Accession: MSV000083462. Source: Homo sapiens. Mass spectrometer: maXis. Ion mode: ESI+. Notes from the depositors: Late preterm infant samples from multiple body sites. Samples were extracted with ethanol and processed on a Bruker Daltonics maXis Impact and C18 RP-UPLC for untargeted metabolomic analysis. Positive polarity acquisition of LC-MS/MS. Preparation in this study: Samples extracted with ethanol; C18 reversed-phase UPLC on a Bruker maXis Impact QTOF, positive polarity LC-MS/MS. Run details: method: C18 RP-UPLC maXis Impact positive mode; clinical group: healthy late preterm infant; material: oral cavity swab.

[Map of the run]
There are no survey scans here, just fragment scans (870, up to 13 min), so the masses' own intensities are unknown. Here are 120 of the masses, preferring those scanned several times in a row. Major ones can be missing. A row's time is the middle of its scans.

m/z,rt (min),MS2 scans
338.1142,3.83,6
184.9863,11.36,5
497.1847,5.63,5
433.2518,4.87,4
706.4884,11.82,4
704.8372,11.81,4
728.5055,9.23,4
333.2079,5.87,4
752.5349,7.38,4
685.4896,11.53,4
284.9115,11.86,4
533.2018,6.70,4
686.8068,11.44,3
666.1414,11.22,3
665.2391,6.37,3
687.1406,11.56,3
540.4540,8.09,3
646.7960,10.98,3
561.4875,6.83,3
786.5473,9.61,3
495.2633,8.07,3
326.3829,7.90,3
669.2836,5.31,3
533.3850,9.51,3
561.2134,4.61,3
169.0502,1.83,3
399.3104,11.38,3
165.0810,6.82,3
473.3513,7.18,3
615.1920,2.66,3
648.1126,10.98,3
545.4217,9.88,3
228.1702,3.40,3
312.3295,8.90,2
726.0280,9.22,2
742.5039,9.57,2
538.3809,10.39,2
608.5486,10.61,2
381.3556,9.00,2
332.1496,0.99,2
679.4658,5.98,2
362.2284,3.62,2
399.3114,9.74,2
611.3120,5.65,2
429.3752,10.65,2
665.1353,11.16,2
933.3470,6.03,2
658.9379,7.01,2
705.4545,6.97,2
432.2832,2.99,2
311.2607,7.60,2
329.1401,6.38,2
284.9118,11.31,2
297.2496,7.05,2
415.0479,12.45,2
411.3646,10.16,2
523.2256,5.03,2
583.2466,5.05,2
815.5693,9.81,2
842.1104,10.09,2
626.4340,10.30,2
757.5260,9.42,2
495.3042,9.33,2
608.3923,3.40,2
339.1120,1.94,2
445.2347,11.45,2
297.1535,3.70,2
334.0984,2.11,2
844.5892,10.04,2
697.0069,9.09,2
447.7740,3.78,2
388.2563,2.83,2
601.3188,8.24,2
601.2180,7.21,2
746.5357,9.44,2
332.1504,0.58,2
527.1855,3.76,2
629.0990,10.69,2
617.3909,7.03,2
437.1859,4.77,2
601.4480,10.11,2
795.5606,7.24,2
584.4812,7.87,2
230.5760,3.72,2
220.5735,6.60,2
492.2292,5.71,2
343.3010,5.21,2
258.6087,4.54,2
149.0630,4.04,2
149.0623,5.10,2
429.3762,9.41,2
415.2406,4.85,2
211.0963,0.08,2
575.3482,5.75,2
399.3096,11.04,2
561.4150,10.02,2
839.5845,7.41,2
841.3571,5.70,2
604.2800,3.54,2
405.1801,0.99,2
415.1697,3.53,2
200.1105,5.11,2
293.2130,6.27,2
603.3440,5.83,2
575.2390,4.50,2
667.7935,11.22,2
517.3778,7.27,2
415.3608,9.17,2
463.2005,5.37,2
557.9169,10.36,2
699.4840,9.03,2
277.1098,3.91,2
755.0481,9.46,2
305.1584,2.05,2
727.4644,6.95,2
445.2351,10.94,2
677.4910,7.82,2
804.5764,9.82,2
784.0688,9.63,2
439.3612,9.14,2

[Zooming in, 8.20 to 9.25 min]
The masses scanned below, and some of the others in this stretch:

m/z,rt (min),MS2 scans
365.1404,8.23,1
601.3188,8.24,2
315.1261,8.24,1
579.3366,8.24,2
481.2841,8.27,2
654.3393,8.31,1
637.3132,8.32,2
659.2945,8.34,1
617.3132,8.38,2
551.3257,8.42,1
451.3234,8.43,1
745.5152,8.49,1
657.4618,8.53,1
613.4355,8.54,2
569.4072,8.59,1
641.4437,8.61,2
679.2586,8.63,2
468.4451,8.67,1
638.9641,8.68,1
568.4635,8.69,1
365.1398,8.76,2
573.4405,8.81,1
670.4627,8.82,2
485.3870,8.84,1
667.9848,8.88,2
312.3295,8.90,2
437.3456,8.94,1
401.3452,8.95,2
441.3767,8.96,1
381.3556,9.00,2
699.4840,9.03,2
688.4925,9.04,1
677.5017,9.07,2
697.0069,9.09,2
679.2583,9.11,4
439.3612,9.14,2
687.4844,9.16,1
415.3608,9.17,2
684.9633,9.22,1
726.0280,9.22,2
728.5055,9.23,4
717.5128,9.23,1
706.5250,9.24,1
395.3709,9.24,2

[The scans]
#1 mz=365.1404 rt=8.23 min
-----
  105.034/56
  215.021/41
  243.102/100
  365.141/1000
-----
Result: Likely formula C20H22O5 ([M+Na]+, ion C20H22NaO5+). This scan alone may not settle the call. Estimated probability 0.70.
Peak assignments: 365.141: C20H22NaO5+ precursor; 105.034: C7H5O+

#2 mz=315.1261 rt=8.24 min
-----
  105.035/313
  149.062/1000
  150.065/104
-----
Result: Likely Diethylene glycol dibenzoate, O=C(OCCOCCOC(=O)c1ccccc1)c1ccccc1 or a close isomer (C18H18O5, [M+H]+). Estimated probability 0.89.
Possible structures for C18H18O5 [M+H]+ (probability): Diethylene glycol dibenzoate, O=C(OCCOCCOC(=O)c1ccccc1)c1ccccc1: 45%; not listed: 55%
Peak assignments: 149.062: C9H9O2+ loss of C9H10O3; 105.035: C7H5O+

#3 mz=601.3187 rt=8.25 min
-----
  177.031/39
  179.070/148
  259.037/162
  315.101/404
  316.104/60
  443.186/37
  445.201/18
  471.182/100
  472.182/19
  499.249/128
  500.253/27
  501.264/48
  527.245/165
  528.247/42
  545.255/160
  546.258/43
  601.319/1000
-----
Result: Likely formula C28H51O10P ([M+Na]+, ion C28H51NaO10P+). This scan alone may not settle the call. Estimated probability 0.70.
Peak assignments: 601.319: C28H51NaO10P+ precursor; 545.255: C24H43NaO10P+ loss of C4H8; 527.245: C24H41NaO9P+ loss of C4H10O; 471.182: C20H33NaO9P+ loss of C8H18O

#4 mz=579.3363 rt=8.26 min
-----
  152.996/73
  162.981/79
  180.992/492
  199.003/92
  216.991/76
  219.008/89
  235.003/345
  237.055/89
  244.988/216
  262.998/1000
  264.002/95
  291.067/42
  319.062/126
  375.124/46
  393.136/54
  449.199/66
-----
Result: Appears at about the same time as scan 3, and the two masses fit one molecule, C28H51O10P, as [M+Na]+ there and [M+H]+ here. The ion is then C28H52O10P+.

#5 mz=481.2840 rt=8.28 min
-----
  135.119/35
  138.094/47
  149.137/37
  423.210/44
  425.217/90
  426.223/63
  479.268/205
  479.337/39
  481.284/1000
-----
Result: Ion formula probably C32H37N2O2+. This scan alone may not settle the call.

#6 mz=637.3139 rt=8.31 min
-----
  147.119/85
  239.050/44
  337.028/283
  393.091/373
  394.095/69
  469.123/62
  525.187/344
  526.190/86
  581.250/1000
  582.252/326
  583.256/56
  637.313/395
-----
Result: Precursor loses C4H8 to 581.250. Candidate ion formulas, none certain: C29H49O15+ 0.13.

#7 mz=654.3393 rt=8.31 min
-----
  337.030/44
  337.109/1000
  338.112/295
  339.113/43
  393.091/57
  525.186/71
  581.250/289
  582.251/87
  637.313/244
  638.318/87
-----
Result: Precursor loses NH3 to 637.313. Candidate ion formulas, none certain: C35H48N3O9+ 0.25; C40H48NO7+ 0.10.

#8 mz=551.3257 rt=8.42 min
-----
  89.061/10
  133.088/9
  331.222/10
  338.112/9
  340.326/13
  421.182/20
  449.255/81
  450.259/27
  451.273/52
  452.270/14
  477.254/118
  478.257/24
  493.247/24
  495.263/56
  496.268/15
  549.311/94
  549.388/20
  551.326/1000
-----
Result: Likely formula C33H43FN2O4 ([M+H]+, ion C33H44FN2O4+). This scan alone may not settle the call. Estimated probability 0.70.
Possible structures for C33H43FN2O4 [M+H]+ (probability): Cc1nc2c(cc(C3CCC(C)(C)CC3)n2C)c(-c2cc(F)c3c(c2C)CCCO3)c1C(OC(C)(C)C)C(=O)O: 27%; not listed: 73%
Peak assignments: 551.326: C33H44FN2O4+ precursor; 495.263: C29H36FN2O4+ loss of C4H8; 493.247: C29H34FN2O4+ loss of C4H10; 477.254: C29H34FN2O3+ loss of C4H10O; 449.255: C29H34FO3+ loss of C4H10N2O; 421.182: C26H26FO4+ loss of C7H18N2

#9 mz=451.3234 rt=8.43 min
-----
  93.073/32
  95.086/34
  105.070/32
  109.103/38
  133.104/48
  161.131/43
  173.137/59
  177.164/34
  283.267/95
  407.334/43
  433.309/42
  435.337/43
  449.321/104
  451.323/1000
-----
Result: Ion formula probably C30H43O3+. This scan alone may not settle the call. Estimated probability 0.70.
Peak assignments: 451.323: C30H43O3+ precursor; 433.309: C30H41O2+ loss of H2O; 407.334: C29H43O+ loss of CO2; 283.267: C18H35O2+ loss of C12H8O; 177.164: C13H21+; 133.104: C10H13+; 109.103: C8H13+; 105.070: C8H9+; 95.086: C7H11+

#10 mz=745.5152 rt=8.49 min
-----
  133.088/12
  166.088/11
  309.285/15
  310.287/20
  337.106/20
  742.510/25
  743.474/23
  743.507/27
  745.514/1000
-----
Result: Ion formula probably C38H74NaO12+. Another ion of the same compound would help confirm this.

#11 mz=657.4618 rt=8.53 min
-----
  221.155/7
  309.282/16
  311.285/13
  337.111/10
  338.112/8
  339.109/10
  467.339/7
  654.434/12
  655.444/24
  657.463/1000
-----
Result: Ion formula probably C34H66NaO10+. This scan alone may not settle the call.

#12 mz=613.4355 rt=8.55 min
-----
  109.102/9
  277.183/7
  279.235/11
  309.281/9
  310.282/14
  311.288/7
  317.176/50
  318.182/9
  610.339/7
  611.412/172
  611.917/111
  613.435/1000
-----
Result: The ion is C32H62NaO9+. Another ion of the same compound would help confirm this.

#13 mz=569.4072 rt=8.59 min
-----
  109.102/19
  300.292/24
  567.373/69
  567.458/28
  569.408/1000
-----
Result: Ion formula probably C30H58NaO8+. Another ion of the same compound would help confirm this.

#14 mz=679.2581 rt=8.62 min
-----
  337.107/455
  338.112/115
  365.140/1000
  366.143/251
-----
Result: Candidate ion formulas, none certain: C33H43O15+ 0.39; C31H44NaO15+ 0.12; C28H43N2O17+ 0.09.

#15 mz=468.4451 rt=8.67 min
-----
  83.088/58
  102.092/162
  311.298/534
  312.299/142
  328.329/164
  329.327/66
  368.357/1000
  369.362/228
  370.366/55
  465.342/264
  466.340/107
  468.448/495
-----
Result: [M+H]+ of C29H57NO3; a weak lead is CCCCCCCCCCCCCCCCCC(=O)OCCN1C(C)(C)CC(O)CC1(C)C or something close to it. Estimated probability 0.67.
Peak assignments: 468.448: C29H58NO3+ precursor; 368.357: C23H46NO2+ loss of C6H12O; 311.298: C20H39O2+ loss of C9H19NO; 102.092: C5H12NO+

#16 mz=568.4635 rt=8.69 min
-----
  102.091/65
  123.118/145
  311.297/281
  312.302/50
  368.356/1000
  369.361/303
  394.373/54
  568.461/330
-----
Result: Likely formula C33H61NO6 ([M+H]+, ion C33H62NO6+). Estimated probability 0.88.
Possible structures for C33H61NO6 [M+H]+ (probability): CCCCCCCCCCCCCCCCCC(=O)OCCN1C(C)(C)CC(OC(=O)CCC(=O)O)CC1(C)C (in silico): 22%; not listed: 78%
Peak assignments: 568.461: C33H62NO6+ precursor; 394.373: C25H48NO2+ loss of C8H14O4; 368.356: C23H46NO2+; 311.297: C20H39O2+; 123.118: C9H15+; 102.091: C5H12NO+

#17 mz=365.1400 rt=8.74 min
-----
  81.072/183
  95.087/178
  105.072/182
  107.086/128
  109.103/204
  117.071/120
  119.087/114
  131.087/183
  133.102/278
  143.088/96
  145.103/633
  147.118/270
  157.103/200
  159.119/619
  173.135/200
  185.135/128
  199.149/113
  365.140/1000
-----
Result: Ion formula probably C22H21O5+. Estimated probability 0.64.
Peak assignments: 365.140: C22H21O5+ precursor; 185.135: C14H17+ loss of C8H4O5; 159.119: C12H15+; 157.103: C12H13+; 147.118: C11H15+; 145.103: C11H13+; 143.088: C11H11+; 133.102: C10H13+; 131.087: C10H11+; 119.087: C9H11+; 117.071: C9H9+; 109.103: C8H13+; 107.086: C8H11+; 105.072: C8H9+; 95.087: C7H11+; 81.072: C6H9+

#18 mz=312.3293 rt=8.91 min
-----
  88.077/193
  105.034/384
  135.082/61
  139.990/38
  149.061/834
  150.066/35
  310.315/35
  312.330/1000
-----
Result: The ion is C20H42NO+. This scan alone may not settle the call.

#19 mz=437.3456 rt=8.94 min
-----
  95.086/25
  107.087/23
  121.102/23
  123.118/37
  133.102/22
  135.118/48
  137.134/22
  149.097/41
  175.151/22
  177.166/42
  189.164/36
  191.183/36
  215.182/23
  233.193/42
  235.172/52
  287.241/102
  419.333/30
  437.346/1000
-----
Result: The ion is C30H45O2+. This scan alone may not settle the call. Estimated probability 0.96.
Possible structures for C30H44O2 [M+H]+ (probability): CC1CCC2(C)CCC3(C)C(=CC(=O)C4C5(C)C=CC(=O)C(C)(C)C5CCC43C)C2C1C (in silico): 10%; CC1(C)CCC2(C)CCC3(C)C(=CC(=O)C4C5(C)C=CC(=O)C(C)(C)C5CCC43C)C2C1 (in silico): 9%; not listed: 81%
Peak assignments: 437.346: C30H45O2+ precursor; 419.333: C30H43O+ loss of H2O; 287.241: C20H31O+ loss of C10H14O; 235.172: C15H23O2+; 233.193: C16H25O+; 215.182: C16H23+; 191.183: C14H23+; 189.164: C14H21+; 177.166: C13H21+; 175.151: C13H19+; 149.097: C10H13O+; 137.134: C10H17+; 135.118: C10H15+; 133.102: C10H13+; 123.118: C9H15+; 121.102: C9H13+; 107.087: C8H11+; 95.086: C7H11+

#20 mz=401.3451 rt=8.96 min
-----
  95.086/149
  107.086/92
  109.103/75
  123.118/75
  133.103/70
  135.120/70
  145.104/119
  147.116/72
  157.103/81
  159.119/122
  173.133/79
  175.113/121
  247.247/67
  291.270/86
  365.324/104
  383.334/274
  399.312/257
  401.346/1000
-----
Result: Likely formula C27H44O2 ([M+H]+, ion C27H45O2+). Estimated probability 0.79. Class: Steroids and steroid derivatives. This scan alone may not settle the call.
Possible structures for C27H44O2 [M+H]+ (probability): 7-Oxocholesterol, CC(C)CCCC(C)C1CCC2C3C(=O)C=C4CC(O)CCC4(C)C3CCC12C: 37%; 5.alpha.Cholest-7-ene-3.beta.ol-6-one, CC(C)CCCC(C)C1CCC2C3=CC(=O)C4CC(O)CCC4(C)C3CCC21C: 7%; C=C1CCC(O)CC1=CC=C1CC(O)CC2(C)C1CCC2C(C)CCCC(C)C: 6%; CC(C)CCCC(C)C1CCC2C3=C(C(=O)CC21C)C1(C)CCC(O)CC1CC3: 5%; Colestolone, CC(C)CCCC(C)C1CC(=O)C2=C3CCC4CC(O)CCC4(C)C3CCC21C: 5%; not listed: 40%
Peak assignments: 401.346: C27H45O2+ precursor; 383.334: C27H43O+ loss of H2O; 365.324: C27H41+ loss of 2 H2O; 291.270: C20H35O+ loss of C7H10O; 175.113: C12H15O+; 173.133: C13H17+; 159.119: C12H15+; 157.103: C12H13+; 147.116: C11H15+; 145.104: C11H13+; 133.103: C10H13+; 123.118: C9H15+; 109.103: C8H13+; 107.086: C8H11+; 95.086: C7H11+

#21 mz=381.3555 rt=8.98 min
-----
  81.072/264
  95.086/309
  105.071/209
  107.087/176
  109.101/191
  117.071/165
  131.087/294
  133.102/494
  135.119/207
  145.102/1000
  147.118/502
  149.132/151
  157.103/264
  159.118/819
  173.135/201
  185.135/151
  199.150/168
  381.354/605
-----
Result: Likely formula C28H48O2 ([M+H-2H2O]+, ion C28H45+). Estimated probability 0.72.
Peak assignments: 381.354: C28H45+ precursor; 199.150: C15H19+ loss of C13H26; 185.135: C14H17+ loss of C14H28; 173.135: C13H17+; 159.118: C12H15+; 157.103: C12H13+; 149.132: C11H17+; 147.118: C11H15+; 145.102: C11H13+; 135.119: C10H15+; 133.102: C10H13+; 131.087: C10H11+; 117.071: C9H9+; 109.101: C8H13+; 107.087: C8H11+; 105.071: C8H9+; 95.086: C7H11+; 81.072: C6H9+

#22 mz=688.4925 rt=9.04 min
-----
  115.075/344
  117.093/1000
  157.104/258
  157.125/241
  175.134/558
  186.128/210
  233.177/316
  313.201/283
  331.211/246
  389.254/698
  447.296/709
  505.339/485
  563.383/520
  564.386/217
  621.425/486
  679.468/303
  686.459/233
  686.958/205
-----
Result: Ion formula probably C37H70NO10+. Another ion of the same compound would help confirm this. Estimated probability 0.60.
Peak assignments: 563.383: C29H55O10+ loss of C8H15N; 505.339: C26H49O9+ loss of C11H21NO; 447.296: C23H43O8+; 389.254: C20H37O7+; 313.201: C17H29O5+; 233.177: C12H25O4+; 186.128: C13H16N+; 175.134: C9H19O3+; 117.093: C6H13O2+; 115.075: C6H11O2+

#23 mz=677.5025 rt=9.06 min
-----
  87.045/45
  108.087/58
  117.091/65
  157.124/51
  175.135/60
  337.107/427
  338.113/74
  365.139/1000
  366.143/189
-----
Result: Ion formula probably C37H70N2NaO7+. This scan alone may not settle the call.

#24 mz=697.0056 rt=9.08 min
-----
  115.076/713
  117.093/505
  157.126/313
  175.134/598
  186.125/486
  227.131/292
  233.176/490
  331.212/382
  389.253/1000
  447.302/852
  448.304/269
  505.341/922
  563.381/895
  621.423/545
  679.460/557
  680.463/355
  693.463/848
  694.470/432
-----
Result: Small ions: 117.093 C6H13O2+.

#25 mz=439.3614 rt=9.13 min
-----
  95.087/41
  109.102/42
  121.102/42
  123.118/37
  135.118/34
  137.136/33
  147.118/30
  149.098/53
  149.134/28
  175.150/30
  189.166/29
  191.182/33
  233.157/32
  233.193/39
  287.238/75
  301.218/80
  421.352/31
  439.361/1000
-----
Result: Likely formula C30H46O2 ([M+H]+, ion C30H47O2+). Estimated probability 0.88. Class: Prenol lipids. This scan alone may not settle the call.
Possible structures for C30H46O2 [M+H]+ (probability): CC1(CO)CCC2(C)CCC3(C)C(=CC(=O)C4C5(C)CC=CC(C)(C)C5CCC43C)C2C1: 6%; CC1CCC2(C)CCC3(C)C(=CC(=O)C4C5(C)CCC(=O)C(C)(C)C5CCC43C)C2C1C: 5%; Olean-12-ene-3,11-dione, CC1(C)CCC2(C)CCC3(C)C(=CC(=O)C4C5(C)CCC(=O)C(C)(C)C5CCC43C)C2C1: 5%; not listed: 84%
Peak assignments: 439.361: C30H47O2+ precursor; 421.352: C30H45O+ loss of H2O; 301.218: C20H29O2+ loss of C10H18; 287.238: C20H31O+ loss of C10H16O; 233.193: C16H25O+; 233.157: C15H21O2+; 191.182: C14H23+; 189.166: C14H21+; 175.150: C13H19+; 149.134: C11H17+; 149.098: C10H13O+; 147.118: C11H15+; 135.118: C10H15+; 123.118: C9H15+; 121.102: C9H13+; 109.102: C8H13+; 95.087: C7H11+

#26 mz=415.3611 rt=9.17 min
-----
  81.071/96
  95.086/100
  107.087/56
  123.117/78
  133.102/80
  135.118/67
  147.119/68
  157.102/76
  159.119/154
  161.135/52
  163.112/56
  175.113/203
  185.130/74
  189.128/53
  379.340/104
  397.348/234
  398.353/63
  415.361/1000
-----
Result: Likely formula C28H46O2 ([M+H]+, ion C28H47O2+). Estimated probability 0.82. Class: Steroids and steroid derivatives.
Possible structures for C28H46O2 [M+H]+ (probability): CC(C)C(C)CCC(C)C1CCC2C3C(C=O)=C4CC(O)CCC4(C)C3CCC12C: 17%; 7-Ketocampesterol, CC(C)C(C)CCC(C)C1CCC2C3C(=O)C=C4CC(O)CCC4(C)C3CCC12C: 12%; CCC(CCCC1CCC2C3C(=O)C=C4CC(O)CCC4(C)C3CCC12C)C(C)C: 3%; not listed: 68%
Peak assignments: 415.361: C28H47O2+ precursor; 397.348: C28H45O+ loss of H2O; 379.340: C28H43+ loss of 2 H2O; 189.128: C13H17O+; 175.113: C12H15O+; 163.112: C11H15O+; 159.119: C12H15+; 157.102: C12H13+; 147.119: C11H15+; 135.118: C10H15+; 133.102: C10H13+; 123.117: C9H15+; 107.087: C8H11+; 95.086: C7H11+; 81.071: C6H9+

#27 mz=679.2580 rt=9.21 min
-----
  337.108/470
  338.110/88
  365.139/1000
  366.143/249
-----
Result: Candidate ion formulas, none certain: C33H43O15+ 0.27; C31H44NaO15+ 0.10.

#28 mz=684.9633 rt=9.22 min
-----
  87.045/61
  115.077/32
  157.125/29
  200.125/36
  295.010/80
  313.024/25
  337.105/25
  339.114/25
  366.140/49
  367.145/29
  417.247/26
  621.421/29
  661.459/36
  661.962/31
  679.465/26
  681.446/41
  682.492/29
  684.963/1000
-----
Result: Small ions: 157.125 C9H17O2+, 87.045 C4H7O2+.

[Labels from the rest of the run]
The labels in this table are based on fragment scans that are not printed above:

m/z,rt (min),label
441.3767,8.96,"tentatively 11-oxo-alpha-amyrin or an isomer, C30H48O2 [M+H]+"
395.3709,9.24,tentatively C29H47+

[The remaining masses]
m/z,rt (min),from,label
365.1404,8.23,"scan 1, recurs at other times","probably C20H22O5 [M+Na]+ (perhaps background, or a peak's tail)"
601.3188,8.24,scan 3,probably C28H51O10P [M+Na]+
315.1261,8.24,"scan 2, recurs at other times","likely Diethylene glycol dibenzoate or an isomer, C18H18O5 [M+H]+, usually a lab contaminant (perhaps background, or a peak's tail)"
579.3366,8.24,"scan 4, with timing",probably [M+H]+ of the molecule that gives 601.3188 (C28H51O10P)
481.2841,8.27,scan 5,tentatively C32H37N2O2+
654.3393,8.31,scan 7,unknown
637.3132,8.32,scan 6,unknown
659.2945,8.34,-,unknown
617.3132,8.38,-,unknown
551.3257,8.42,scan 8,probably C33H43FN2O4 [M+H]+
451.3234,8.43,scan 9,tentatively C30H43O3+
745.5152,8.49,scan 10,tentatively C38H74NaO12+
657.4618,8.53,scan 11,tentatively C34H66NaO10+
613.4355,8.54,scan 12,probably C32H62NaO9+
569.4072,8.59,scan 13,tentatively C30H58NaO8+
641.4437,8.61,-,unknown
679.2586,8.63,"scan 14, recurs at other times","unknown (perhaps background, or a peak's tail)"
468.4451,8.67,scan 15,"tentatively CCCCCCCCCCCCCCCCCC(=O)OCCN1C(C)(C)CC(O)CC1(C)C or an isomer, C29H57NO3 [M+H]+, usually a lab contaminant"
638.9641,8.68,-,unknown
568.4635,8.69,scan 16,probably C33H61NO6 [M+H]+
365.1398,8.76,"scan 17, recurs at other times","tentatively C22H21O5+ (perhaps background, or a peak's tail)"
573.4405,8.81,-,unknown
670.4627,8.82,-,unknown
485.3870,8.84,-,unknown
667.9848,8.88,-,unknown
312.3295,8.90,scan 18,probably C20H42NO+
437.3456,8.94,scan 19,probably C30H45O2+
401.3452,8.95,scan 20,probably C27H44O2 [M+H]+
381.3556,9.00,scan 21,probably C28H48O2 [M+H-2H2O]+
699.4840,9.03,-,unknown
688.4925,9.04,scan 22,tentatively C37H70NO10+
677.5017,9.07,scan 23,tentatively C37H70N2NaO7+
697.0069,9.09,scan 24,unknown
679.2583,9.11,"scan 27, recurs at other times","unknown (perhaps background, or a peak's tail)"
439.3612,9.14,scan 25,probably C30H46O2 [M+H]+
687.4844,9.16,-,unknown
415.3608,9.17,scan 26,probably C28H46O2 [M+H]+
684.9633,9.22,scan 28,unknown
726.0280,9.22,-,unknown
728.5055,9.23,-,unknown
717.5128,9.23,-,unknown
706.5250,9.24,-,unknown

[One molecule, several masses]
- At 8.24 min, 2 masses probably come from one molecule, C28H51O10P: 601.3188 [M+Na]+ and 579.3366 [M+H]+.